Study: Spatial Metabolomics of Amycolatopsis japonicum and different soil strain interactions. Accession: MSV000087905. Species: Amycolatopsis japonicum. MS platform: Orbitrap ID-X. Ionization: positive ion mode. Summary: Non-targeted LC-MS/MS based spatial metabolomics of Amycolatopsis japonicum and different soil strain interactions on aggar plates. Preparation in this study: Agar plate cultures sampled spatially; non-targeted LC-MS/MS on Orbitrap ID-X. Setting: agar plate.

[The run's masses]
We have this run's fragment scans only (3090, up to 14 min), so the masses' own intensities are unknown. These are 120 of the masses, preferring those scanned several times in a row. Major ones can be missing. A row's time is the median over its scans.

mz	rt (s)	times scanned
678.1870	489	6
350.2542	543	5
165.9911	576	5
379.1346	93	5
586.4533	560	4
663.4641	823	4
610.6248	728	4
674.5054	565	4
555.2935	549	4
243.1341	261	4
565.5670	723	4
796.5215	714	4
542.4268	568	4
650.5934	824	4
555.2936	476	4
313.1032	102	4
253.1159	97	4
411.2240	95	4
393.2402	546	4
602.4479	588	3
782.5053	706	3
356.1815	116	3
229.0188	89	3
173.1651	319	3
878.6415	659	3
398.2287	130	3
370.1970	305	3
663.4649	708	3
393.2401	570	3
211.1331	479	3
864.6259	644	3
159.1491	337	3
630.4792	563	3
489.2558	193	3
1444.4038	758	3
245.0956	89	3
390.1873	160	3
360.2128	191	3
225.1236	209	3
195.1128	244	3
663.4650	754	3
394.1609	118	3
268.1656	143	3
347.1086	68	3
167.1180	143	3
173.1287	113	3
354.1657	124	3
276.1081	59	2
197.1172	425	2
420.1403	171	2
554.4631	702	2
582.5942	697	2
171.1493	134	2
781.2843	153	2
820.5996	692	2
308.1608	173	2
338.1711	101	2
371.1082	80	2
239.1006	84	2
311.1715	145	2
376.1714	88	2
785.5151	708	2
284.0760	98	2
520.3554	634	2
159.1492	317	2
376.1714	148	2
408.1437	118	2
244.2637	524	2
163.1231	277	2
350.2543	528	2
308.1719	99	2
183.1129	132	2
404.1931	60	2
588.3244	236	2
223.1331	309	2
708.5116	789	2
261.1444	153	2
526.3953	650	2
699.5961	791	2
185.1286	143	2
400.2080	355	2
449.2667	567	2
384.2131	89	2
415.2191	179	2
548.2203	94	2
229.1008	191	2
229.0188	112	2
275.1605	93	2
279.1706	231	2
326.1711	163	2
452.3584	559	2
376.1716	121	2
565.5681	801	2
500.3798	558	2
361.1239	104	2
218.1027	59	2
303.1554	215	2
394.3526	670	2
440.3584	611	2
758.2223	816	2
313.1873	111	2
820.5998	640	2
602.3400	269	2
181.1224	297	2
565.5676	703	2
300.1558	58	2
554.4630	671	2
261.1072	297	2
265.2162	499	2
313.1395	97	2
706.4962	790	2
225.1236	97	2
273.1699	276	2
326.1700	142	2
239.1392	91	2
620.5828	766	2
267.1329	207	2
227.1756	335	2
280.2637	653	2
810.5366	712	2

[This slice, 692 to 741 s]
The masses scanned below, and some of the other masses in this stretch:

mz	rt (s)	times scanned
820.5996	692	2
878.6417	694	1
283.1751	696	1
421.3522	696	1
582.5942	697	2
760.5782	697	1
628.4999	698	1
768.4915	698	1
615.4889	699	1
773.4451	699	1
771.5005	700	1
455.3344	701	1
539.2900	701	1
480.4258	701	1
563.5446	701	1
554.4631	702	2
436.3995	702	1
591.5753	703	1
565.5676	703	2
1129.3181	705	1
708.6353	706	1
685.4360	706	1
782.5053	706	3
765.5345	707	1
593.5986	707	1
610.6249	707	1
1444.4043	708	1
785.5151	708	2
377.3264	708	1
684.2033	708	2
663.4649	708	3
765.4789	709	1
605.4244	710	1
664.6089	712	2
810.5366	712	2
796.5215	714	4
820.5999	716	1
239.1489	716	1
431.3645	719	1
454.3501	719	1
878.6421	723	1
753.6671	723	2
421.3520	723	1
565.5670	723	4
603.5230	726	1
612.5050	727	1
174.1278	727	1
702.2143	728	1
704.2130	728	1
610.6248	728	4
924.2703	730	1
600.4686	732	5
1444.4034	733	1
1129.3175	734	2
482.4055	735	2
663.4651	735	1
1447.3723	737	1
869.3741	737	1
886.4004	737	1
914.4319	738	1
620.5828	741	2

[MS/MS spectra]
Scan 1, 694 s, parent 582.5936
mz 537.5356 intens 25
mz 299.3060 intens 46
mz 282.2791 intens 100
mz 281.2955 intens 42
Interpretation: Tentatively N-[2-(hexadecanoylamino)ethyl]octadecanamide, CCCCCCCCCCCCCCCCCC(=O)NCCNC(=O)CCCCCCCCCCCCCCC or a related isomer (C36H72N2O2, [M+NH4]+). Confidence 0.65.
Peaks: 537.5356 C34H69N2O2+ | 299.3060 C18H39N2O+ | 282.2791 C18H36NO+ | 281.2955 C18H37N2+

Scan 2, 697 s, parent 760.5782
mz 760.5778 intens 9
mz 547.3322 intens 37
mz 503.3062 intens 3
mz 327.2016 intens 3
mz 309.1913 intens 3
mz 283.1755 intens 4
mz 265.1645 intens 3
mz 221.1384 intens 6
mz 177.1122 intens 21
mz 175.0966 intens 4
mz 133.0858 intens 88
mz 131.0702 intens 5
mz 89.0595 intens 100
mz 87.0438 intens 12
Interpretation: Ion C38H82NO13+, likely [M+NH4]+ of C38H78O13; structure open. Confidence 0.81. Likely class: Organooxygen compounds.
Peaks: 760.5778 precursor | 547.3322 C24H51O13+ | 221.1384 C10H21O5+ | 177.1122 C8H17O4+ | 175.0966 C8H15O4+ | 133.0858 C6H13O3+ | 131.0702 C6H11O3+ | 89.0595 C4H9O2+ | 87.0438 C4H7O2+
Possible structures for C38H78O13 [M+NH4]+ (probability): CCCCCCCCCCCCCCOCCOCCOCCOCCOCCOCCOCCOCCOCCOCCOCCOCCO, p=0.36 | CCCCCCCCCCCCC(C)OCCOCCOCCOCCOCCOCCOCCOCCOCCOCCOCCOCCO (in silico), p=0.03 | other, p=0.61

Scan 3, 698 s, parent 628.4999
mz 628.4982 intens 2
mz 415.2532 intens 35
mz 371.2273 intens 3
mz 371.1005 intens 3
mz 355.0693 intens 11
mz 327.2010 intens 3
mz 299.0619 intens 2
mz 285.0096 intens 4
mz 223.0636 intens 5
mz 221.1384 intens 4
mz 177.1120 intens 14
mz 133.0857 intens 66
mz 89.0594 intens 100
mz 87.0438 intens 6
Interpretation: Tentatively CCCCCCCCCCCCCCOCCOCCOCCOCCOCCOCCOCCOCCOCCO or a related isomer (C32H66O10, [M+NH4]+). Confidence 0.64.
Peaks: 628.4982 precursor | 415.2532 C18H39O10+ | 177.1120 C8H17O4+ | 133.0857 C6H13O3+ | 89.0594 C4H9O2+ | 87.0438 C4H7O2+

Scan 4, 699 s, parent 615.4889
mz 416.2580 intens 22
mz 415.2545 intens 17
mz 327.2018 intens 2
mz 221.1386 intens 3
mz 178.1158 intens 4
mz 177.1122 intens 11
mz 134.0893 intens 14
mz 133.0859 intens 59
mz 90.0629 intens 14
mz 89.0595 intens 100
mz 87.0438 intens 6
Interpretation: By mass alone: 133.0859 C6H13O3+, 89.0595 C4H9O2+, 87.0438 C4H7O2+. No confident formula. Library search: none.

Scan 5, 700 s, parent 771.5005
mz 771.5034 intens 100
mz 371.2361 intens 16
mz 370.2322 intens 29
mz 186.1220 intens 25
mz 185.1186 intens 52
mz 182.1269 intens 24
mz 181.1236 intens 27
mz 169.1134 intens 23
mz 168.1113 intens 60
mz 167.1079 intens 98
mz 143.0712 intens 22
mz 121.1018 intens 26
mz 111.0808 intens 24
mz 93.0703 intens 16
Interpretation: Tentative composition C40H71N2O12+. Another ion of the same compound would help confirm this.

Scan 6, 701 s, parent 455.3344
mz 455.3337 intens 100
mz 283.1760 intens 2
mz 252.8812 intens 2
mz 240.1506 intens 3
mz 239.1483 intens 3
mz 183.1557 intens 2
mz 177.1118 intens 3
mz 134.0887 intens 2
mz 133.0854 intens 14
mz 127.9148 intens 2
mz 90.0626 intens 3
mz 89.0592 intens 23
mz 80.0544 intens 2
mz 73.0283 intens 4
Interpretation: By mass alone: 133.0854 C6H13O3+, 89.0592 C4H9O2+, 73.0283 C3H5O2+. Tentative formulas, best first: C24H48NaO6+, score 0.15. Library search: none.

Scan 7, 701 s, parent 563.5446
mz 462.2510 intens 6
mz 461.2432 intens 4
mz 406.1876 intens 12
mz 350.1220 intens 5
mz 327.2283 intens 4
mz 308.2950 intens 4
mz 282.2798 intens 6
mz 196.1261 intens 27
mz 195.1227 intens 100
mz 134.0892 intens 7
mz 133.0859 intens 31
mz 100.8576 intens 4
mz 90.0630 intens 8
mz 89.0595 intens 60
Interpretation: By mass alone: 133.0859 C6H13O3+, 89.0595 C4H9O2+. No confident formula. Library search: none.

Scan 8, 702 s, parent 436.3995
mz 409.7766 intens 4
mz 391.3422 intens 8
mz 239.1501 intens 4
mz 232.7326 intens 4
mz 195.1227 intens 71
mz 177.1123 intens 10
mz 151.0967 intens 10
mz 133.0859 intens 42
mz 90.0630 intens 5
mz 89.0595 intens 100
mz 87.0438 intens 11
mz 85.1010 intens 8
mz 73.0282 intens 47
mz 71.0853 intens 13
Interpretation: Tentatively 2-[2-[2-(2-hexadecoxyethoxy)ethoxy]ethoxy]ethanol, CCCCCCCCCCCCCCCCOCCOCCOCCOCCO or a related isomer (C24H50O5, [M+NH4]+). Confidence 0.65.
Peaks: 391.3422 C22H47O5+ | 195.1227 C8H19O5+ | 151.0967 C6H15O4+ | 87.0438 C4H7O2+ | 85.1010 C6H13+ | 73.0282 C3H5O2+ | 71.0853 C5H11+

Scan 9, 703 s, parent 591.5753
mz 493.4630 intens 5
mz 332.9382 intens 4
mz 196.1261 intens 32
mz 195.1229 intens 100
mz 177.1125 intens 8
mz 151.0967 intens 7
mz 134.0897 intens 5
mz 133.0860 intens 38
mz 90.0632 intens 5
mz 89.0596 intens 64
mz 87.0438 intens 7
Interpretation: By mass alone: 151.0967 C6H15O4+, 133.0860 C6H13O3+, 89.0596 C4H9O2+, 87.0438 C4H7O2+. No confident formula. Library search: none.

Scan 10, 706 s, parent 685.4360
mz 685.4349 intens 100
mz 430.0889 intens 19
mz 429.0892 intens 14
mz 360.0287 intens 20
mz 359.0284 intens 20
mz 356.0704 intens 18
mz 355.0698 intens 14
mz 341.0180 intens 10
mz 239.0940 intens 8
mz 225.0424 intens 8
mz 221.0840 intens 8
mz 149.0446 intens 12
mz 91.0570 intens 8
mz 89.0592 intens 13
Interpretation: Likely siloxane background ion. Confidence 0.95.

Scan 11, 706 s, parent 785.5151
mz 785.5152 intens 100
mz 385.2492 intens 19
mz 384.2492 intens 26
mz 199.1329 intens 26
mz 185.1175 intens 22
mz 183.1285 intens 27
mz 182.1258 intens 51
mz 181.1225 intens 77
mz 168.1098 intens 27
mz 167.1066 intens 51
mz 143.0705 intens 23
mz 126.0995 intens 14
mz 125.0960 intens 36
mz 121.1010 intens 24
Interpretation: By mass alone: 143.0705 C7H11O3+, 125.0960 C8H13O+, 121.1010 C9H13+. No confident formula. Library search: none.

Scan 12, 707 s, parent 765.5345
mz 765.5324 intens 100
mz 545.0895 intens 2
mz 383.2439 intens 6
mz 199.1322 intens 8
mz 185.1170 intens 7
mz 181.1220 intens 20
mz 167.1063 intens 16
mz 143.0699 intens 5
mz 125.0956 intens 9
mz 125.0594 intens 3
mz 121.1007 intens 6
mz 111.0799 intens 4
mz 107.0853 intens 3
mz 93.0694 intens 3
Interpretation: Tentative composition C38H78NaO13+. Another ion of the same compound would help confirm this. Confidence 0.73.
Peaks: 765.5324 precursor | 383.2439 C21H35O6+ | 199.1322 C11H19O3+ | 185.1170 C10H17O3+ | 181.1220 C11H17O2+ | 167.1063 C10H15O2+ | 143.0699 C7H11O3+ | 125.0956 C8H13O+ | 125.0594 C7H9O2+ | 121.1007 C9H13+ | 111.0799 C7H11O+ | 107.0853 C8H11+ | 93.0694 C7H9+

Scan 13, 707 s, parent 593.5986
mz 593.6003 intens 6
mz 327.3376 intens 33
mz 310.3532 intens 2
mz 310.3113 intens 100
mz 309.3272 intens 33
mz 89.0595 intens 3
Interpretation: Likely CCCCCCCCCCCCCCCCCC(=O)NCCNC(=O)CCCCCCCCCCCCCCCCC or a close isomer (C38H76N2O2, [M+H]+). Confidence 0.74.
Peaks: 593.6003 precursor | 327.3376 C20H43N2O+ | 310.3113 C20H40NO+ | 309.3272 C20H41N2+

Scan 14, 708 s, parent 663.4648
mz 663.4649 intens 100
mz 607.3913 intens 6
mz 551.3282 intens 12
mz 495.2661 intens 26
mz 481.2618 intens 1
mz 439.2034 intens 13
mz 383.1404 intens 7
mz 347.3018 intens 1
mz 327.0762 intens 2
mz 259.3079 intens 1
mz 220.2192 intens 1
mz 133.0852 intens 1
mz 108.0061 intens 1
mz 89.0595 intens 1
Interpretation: Tentative composition C33H68NaO11+. Another ion of the same compound would help confirm this.

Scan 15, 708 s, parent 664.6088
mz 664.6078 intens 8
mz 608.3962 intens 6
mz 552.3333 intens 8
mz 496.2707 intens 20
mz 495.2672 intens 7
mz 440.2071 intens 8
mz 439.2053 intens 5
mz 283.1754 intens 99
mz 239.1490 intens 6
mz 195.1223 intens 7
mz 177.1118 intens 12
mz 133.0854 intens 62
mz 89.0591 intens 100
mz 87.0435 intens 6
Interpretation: Tentative composition C38H82NO7+. Confidence 0.63.
Peaks: 664.6078 precursor | 283.1754 C12H27O7+ | 239.1490 C10H23O6+ | 195.1223 C8H19O5+ | 87.0435 C4H7O2+
Possible structures for C38H78O7 [M+NH4]+ (probability): CCCCCCCCCCCCCOCCOCCOCCOCCOCCOCCOCCCCCCCCCCCCC, p=0.13 | CCCCCCCCCCCCCCCCCCCCCCCCCCOCCOCCOCCOCCOCCOCCO (in silico), p=0.06 | other, p=0.81

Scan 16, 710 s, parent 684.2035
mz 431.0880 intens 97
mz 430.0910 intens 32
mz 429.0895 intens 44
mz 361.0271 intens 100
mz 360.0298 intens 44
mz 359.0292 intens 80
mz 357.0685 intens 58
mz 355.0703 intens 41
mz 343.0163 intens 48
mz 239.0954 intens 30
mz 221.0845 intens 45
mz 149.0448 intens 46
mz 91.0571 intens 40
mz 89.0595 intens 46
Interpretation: By mass alone: 89.0595 C4H9O2+. No confident formula. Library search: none.

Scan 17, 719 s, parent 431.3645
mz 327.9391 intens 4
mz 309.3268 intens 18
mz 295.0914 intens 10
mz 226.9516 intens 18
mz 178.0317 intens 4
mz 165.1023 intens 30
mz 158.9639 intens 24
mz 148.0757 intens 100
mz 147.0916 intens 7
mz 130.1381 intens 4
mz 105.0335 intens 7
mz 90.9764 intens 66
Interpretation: Ion C27H47N2O2+, likely [M+H]+ of C27H46N2O2; structure open. Confidence 0.99.
Peaks: 309.3268 C20H41N2+ | 165.1023 C9H13N2O+ | 148.0757 C9H10NO+ | 147.0916 C9H11N2+ | 105.0335 C7H5O+
Possible structures for C27H46N2O2 [M+H]+ (probability): CCCCCCCCCCCCCCCCCC(=O)NCCNC(=O)c1ccccc1 (in silico), p=0.20 | other, p=0.80

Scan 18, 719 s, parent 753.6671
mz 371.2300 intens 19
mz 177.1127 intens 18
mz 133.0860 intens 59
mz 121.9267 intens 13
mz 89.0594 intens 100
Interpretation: By mass alone: 133.0860 C6H13O3+, 89.0594 C4H9O2+. No confident formula. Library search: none.

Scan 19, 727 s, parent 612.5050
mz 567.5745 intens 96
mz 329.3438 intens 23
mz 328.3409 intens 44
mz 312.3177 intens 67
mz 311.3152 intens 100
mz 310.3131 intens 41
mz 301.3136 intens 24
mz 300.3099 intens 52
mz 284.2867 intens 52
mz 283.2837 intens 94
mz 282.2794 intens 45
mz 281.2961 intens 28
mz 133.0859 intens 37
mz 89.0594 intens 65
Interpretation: Tentative composition C32H70NO9+. Some main peaks are unassigned, so the spectrum may be mixed.

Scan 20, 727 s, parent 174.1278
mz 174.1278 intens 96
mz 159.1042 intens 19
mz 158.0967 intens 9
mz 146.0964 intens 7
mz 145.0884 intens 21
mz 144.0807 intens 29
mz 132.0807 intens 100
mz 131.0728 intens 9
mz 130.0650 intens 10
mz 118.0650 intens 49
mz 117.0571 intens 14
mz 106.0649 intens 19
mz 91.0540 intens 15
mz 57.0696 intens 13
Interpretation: [M+H]+ of 2,2,4-Trimethyl-1,2-dihydroquinoline (C12H15N); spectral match. c1ccc2c(c1)C(C)=CC(C)(C)N2.
Peaks: 174.1278 precursor | 159.1042 C11H13N+• | 158.0967 C11H12N+ | 146.0964 C10H12N+ | 145.0884 C10H11N+• | 144.0807 C10H10N+ | 132.0807 C9H10N+ | 130.0650 C9H8N+ | 118.0650 C8H8N+ | 117.0571 C8H7N+• | 106.0649 C7H8N+ | 91.0540 C7H7+ | 57.0696 C4H9+

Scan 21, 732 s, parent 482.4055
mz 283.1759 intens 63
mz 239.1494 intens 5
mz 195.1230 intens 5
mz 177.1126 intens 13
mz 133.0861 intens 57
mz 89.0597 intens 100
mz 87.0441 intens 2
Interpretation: Ion C25H56NO7+, likely [M+NH4]+ of C25H52O7; structure open. Confidence 0.89.
Peaks: 283.1759 C12H27O7+ | 239.1494 C10H23O6+ | 195.1230 C8H19O5+
Possible structures for C25H52O7 [M+NH4]+ (probability): CCCCCCCCCCCCCOCCOCCOCCOCCOCCOCCO, p=0.27 | CCCCCCCCCCCC(C)OCCOCCOCCOCCOCCOCCO (in silico), p=0.08 | other, p=0.65

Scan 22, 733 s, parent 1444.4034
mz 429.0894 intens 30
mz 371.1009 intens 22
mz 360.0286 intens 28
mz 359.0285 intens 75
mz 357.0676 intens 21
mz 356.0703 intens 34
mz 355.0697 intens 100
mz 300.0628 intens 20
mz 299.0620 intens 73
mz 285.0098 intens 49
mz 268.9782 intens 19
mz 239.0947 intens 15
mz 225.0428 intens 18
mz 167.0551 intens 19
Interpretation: Likely siloxane background ion. Confidence 0.95.

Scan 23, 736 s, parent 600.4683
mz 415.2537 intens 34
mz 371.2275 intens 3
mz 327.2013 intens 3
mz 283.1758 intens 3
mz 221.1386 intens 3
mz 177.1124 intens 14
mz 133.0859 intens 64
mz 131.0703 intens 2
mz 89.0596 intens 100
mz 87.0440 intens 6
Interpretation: Likely Polidocanol, CCCCCCCCCCCCOCCOCCOCCOCCOCCOCCOCCOCCOCCO or a close isomer (C30H62O10, [M+NH4]+). Confidence 0.86. Likely class: Organooxygen compounds.
Peaks: 415.2537 C18H39O10+ | 177.1124 C8H17O4+ | 133.0859 C6H13O3+ | 89.0596 C4H9O2+ | 87.0440 C4H7O2+

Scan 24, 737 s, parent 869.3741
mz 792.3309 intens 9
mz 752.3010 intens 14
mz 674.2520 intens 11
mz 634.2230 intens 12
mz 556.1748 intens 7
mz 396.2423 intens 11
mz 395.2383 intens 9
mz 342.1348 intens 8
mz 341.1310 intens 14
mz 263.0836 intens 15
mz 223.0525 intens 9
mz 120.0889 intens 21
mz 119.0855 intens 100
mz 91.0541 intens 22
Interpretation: Ion C53H59O7P2+, likely [M+H]+ of C53H58O7P2; structure open. This scan alone may not settle the call. Confidence 0.74.
Peaks: 752.3010 C44H50O7P2+• | 634.2230 C35H40O7P2+• | 396.2423 C22H37O4P+• | 263.0836 C14H16O3P+ | 223.0525 C11H12O3P+ | 119.0855 C9H11+ | 91.0541 C7H7+
Possible structures for C53H58O7P2 [M+H]+ (probability): CC(C)(c1ccccc1)c1ccc(OP2OCC3(CO2)COP(=O)(Oc2ccc(C(C)(C)c4ccccc4)cc2C(C)(C)c2ccccc2)OC3)c(C(C)(C)c2ccccc2)c1 (in silico), p=0.11 | other, p=0.89

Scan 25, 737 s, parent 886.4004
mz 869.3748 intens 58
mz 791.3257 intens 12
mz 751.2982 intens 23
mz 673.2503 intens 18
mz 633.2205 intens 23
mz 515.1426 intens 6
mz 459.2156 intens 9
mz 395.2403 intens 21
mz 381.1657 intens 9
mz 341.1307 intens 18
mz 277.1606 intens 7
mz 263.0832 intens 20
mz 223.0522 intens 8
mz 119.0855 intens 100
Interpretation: Appears at about the same time as scan 24, and together they fit one molecule, C53H58O7P2, as [M+H]+ there and [M+NH4]+ here. That would make the ion C53H62NO7P2+.
Peaks: 869.3748 C53H59O7P2+ | 791.3257 C47H53O7P2+ | 751.2982 C47H47NO4P2+• | 673.2503 C41H41NO4P2+• | 633.2205 C42H34O4P+ | 341.1307 C20H22O3P+ | 263.0832 C14H16O3P+ | 223.0522 C11H12O3P+ | 119.0855 C9H11+

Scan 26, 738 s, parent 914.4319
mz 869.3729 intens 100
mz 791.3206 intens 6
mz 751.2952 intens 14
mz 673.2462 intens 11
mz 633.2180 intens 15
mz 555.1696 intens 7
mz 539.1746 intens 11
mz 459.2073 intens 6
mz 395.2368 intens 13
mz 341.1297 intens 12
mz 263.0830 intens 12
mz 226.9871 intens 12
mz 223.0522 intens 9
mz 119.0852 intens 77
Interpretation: Precursor loses C2H7N to 869.3729. By mass alone: 119.0852 C9H11+. No confident formula. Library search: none.

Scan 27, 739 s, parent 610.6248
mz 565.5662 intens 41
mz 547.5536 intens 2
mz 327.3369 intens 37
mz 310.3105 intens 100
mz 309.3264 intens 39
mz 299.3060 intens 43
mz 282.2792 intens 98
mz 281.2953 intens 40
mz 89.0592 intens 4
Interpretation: Tentative composition C38H80N3O2+. Another ion of the same compound would help confirm this. Confidence 0.82.
Peaks: 565.5662 C36H73N2O2+ | 327.3369 C20H43N2O+ | 310.3105 C20H40NO+ | 309.3264 C20H41N2+ | 299.3060 C18H39N2O+ | 282.2792 C18H36NO+ | 281.2953 C18H37N2+

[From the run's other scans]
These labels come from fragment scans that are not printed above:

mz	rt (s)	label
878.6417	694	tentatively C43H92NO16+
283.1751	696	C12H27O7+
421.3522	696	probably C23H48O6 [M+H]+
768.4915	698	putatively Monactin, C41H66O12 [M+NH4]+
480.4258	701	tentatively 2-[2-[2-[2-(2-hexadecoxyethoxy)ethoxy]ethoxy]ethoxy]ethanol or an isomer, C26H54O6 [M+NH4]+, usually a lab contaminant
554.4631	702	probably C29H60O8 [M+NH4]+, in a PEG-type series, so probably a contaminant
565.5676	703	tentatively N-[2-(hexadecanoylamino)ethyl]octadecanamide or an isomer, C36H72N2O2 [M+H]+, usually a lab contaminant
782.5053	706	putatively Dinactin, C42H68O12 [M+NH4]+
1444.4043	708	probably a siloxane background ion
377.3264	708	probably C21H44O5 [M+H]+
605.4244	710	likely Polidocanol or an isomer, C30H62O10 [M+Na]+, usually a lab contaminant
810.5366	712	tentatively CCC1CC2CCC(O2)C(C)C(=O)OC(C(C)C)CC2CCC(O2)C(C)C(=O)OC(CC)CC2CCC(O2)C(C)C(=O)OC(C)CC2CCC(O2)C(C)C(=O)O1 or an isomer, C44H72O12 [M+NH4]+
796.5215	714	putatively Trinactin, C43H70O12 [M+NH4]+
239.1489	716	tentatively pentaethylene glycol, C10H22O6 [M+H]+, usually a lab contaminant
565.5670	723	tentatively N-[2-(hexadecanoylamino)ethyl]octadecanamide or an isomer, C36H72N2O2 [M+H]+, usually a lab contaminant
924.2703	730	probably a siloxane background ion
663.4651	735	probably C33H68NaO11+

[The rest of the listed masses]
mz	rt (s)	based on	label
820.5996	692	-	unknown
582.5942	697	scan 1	tentatively N-[2-(hexadecanoylamino)ethyl]octadecanamide or an isomer, C36H72N2O2 [M+NH4]+, usually a lab contaminant
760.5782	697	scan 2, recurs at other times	probably C38H78O13 [M+NH4]+ (perhaps background, or a peak's tail)
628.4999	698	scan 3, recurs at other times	tentatively CCCCCCCCCCCCCCOCCOCCOCCOCCOCCOCCOCCOCCOCCO or an isomer, C32H66O10 [M+NH4]+, usually a lab contaminant (perhaps background, or a peak's tail)
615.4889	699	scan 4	unknown
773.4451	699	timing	probably [M+Na]+ of the molecule that gives 768.4915 (putatively Monactin)
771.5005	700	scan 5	tentatively C40H71N2O12+
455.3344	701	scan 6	unknown
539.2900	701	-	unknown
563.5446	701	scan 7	unknown
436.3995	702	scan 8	tentatively 2-[2-[2-(2-hexadecoxyethoxy)ethoxy]ethoxy]ethanol or an isomer, C24H50O5 [M+NH4]+, usually a lab contaminant
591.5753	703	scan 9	unknown
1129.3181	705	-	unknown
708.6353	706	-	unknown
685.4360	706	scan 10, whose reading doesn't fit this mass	unknown
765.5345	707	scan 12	tentatively C38H78NaO13+
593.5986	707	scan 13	likely CCCCCCCCCCCCCCCCCC(=O)NCCNC(=O)CCCCCCCCCCCCCCCCC or an isomer, C38H76N2O2 [M+H]+, usually a lab contaminant
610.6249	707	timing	probably [M+NH4]+ of the molecule that gives 593.5986 (C38H76N2O2), usually a lab contaminant
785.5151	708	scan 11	unknown
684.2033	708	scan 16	unknown
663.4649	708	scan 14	tentatively C33H68NaO11+
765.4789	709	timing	probably [M+H]+ of the molecule that gives 782.5053 (putatively Dinactin)
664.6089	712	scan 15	tentatively C38H82NO7+
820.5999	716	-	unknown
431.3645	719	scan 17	probably C27H46N2O2 [M+H]+
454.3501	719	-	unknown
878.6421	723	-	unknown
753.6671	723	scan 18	unknown
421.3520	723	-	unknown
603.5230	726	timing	probably [M+K]+ of the molecule that gives 565.5670 (tentatively N-[2-(hexadecanoylamino)ethyl]octadecanamide or an isomer), usually a lab contaminant
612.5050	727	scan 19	tentatively C32H70NO9+ (the spectrum may be mixed)
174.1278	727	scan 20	putatively 2,2,4-Trimethyl-1,2-dihydroquinoline, C12H15N [M+H]+, usually a lab contaminant
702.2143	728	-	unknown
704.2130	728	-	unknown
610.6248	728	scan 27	tentatively C38H80N3O2+
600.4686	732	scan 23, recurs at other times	likely Polidocanol or an isomer, C30H62O10 [M+NH4]+, usually a lab contaminant (perhaps background, or a peak's tail)
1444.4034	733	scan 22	probably a siloxane background ion
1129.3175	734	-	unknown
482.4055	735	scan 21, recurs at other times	probably C25H52O7 [M+NH4]+ (perhaps background, or a peak's tail)
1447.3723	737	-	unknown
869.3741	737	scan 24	probably C53H58O7P2 [M+H]+
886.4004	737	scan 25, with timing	probably [M+NH4]+ of the molecule that gives 869.3741 (C53H58O7P2)
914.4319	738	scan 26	unknown
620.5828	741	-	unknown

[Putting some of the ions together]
- At 698 s, 2 masses probably come from one molecule, putatively Monactin (C41H66O12): 768.4915 [M+NH4]+ and 773.4451 [M+Na]+.
- At 706 s, 2 masses probably come from one molecule, putatively Dinactin (C42H68O12): 782.5053 [M+NH4]+ and 765.4789 [M+H]+.
- At 707 s, 2 masses probably come from one molecule, likely CCCCCCCCCCCCCCCCCC(=O)NCCNC(=O)CCCCCCCCCCCCCCCCC or an isomer (C38H76N2O2), usually a lab contaminant: 593.5986 [M+H]+ and 610.6249 [M+NH4]+.
- At 723 s, 2 masses probably come from one molecule, tentatively N-[2-(hexadecanoylamino)ethyl]octadecanamide or an isomer (C36H72N2O2), usually a lab contaminant: 565.5670 [M+H]+ and 603.5230 [M+K]+.
- At 737 s, 2 masses probably come from one molecule, C53H58O7P2: 869.3741 [M+H]+ and 886.4004 [M+NH4]+.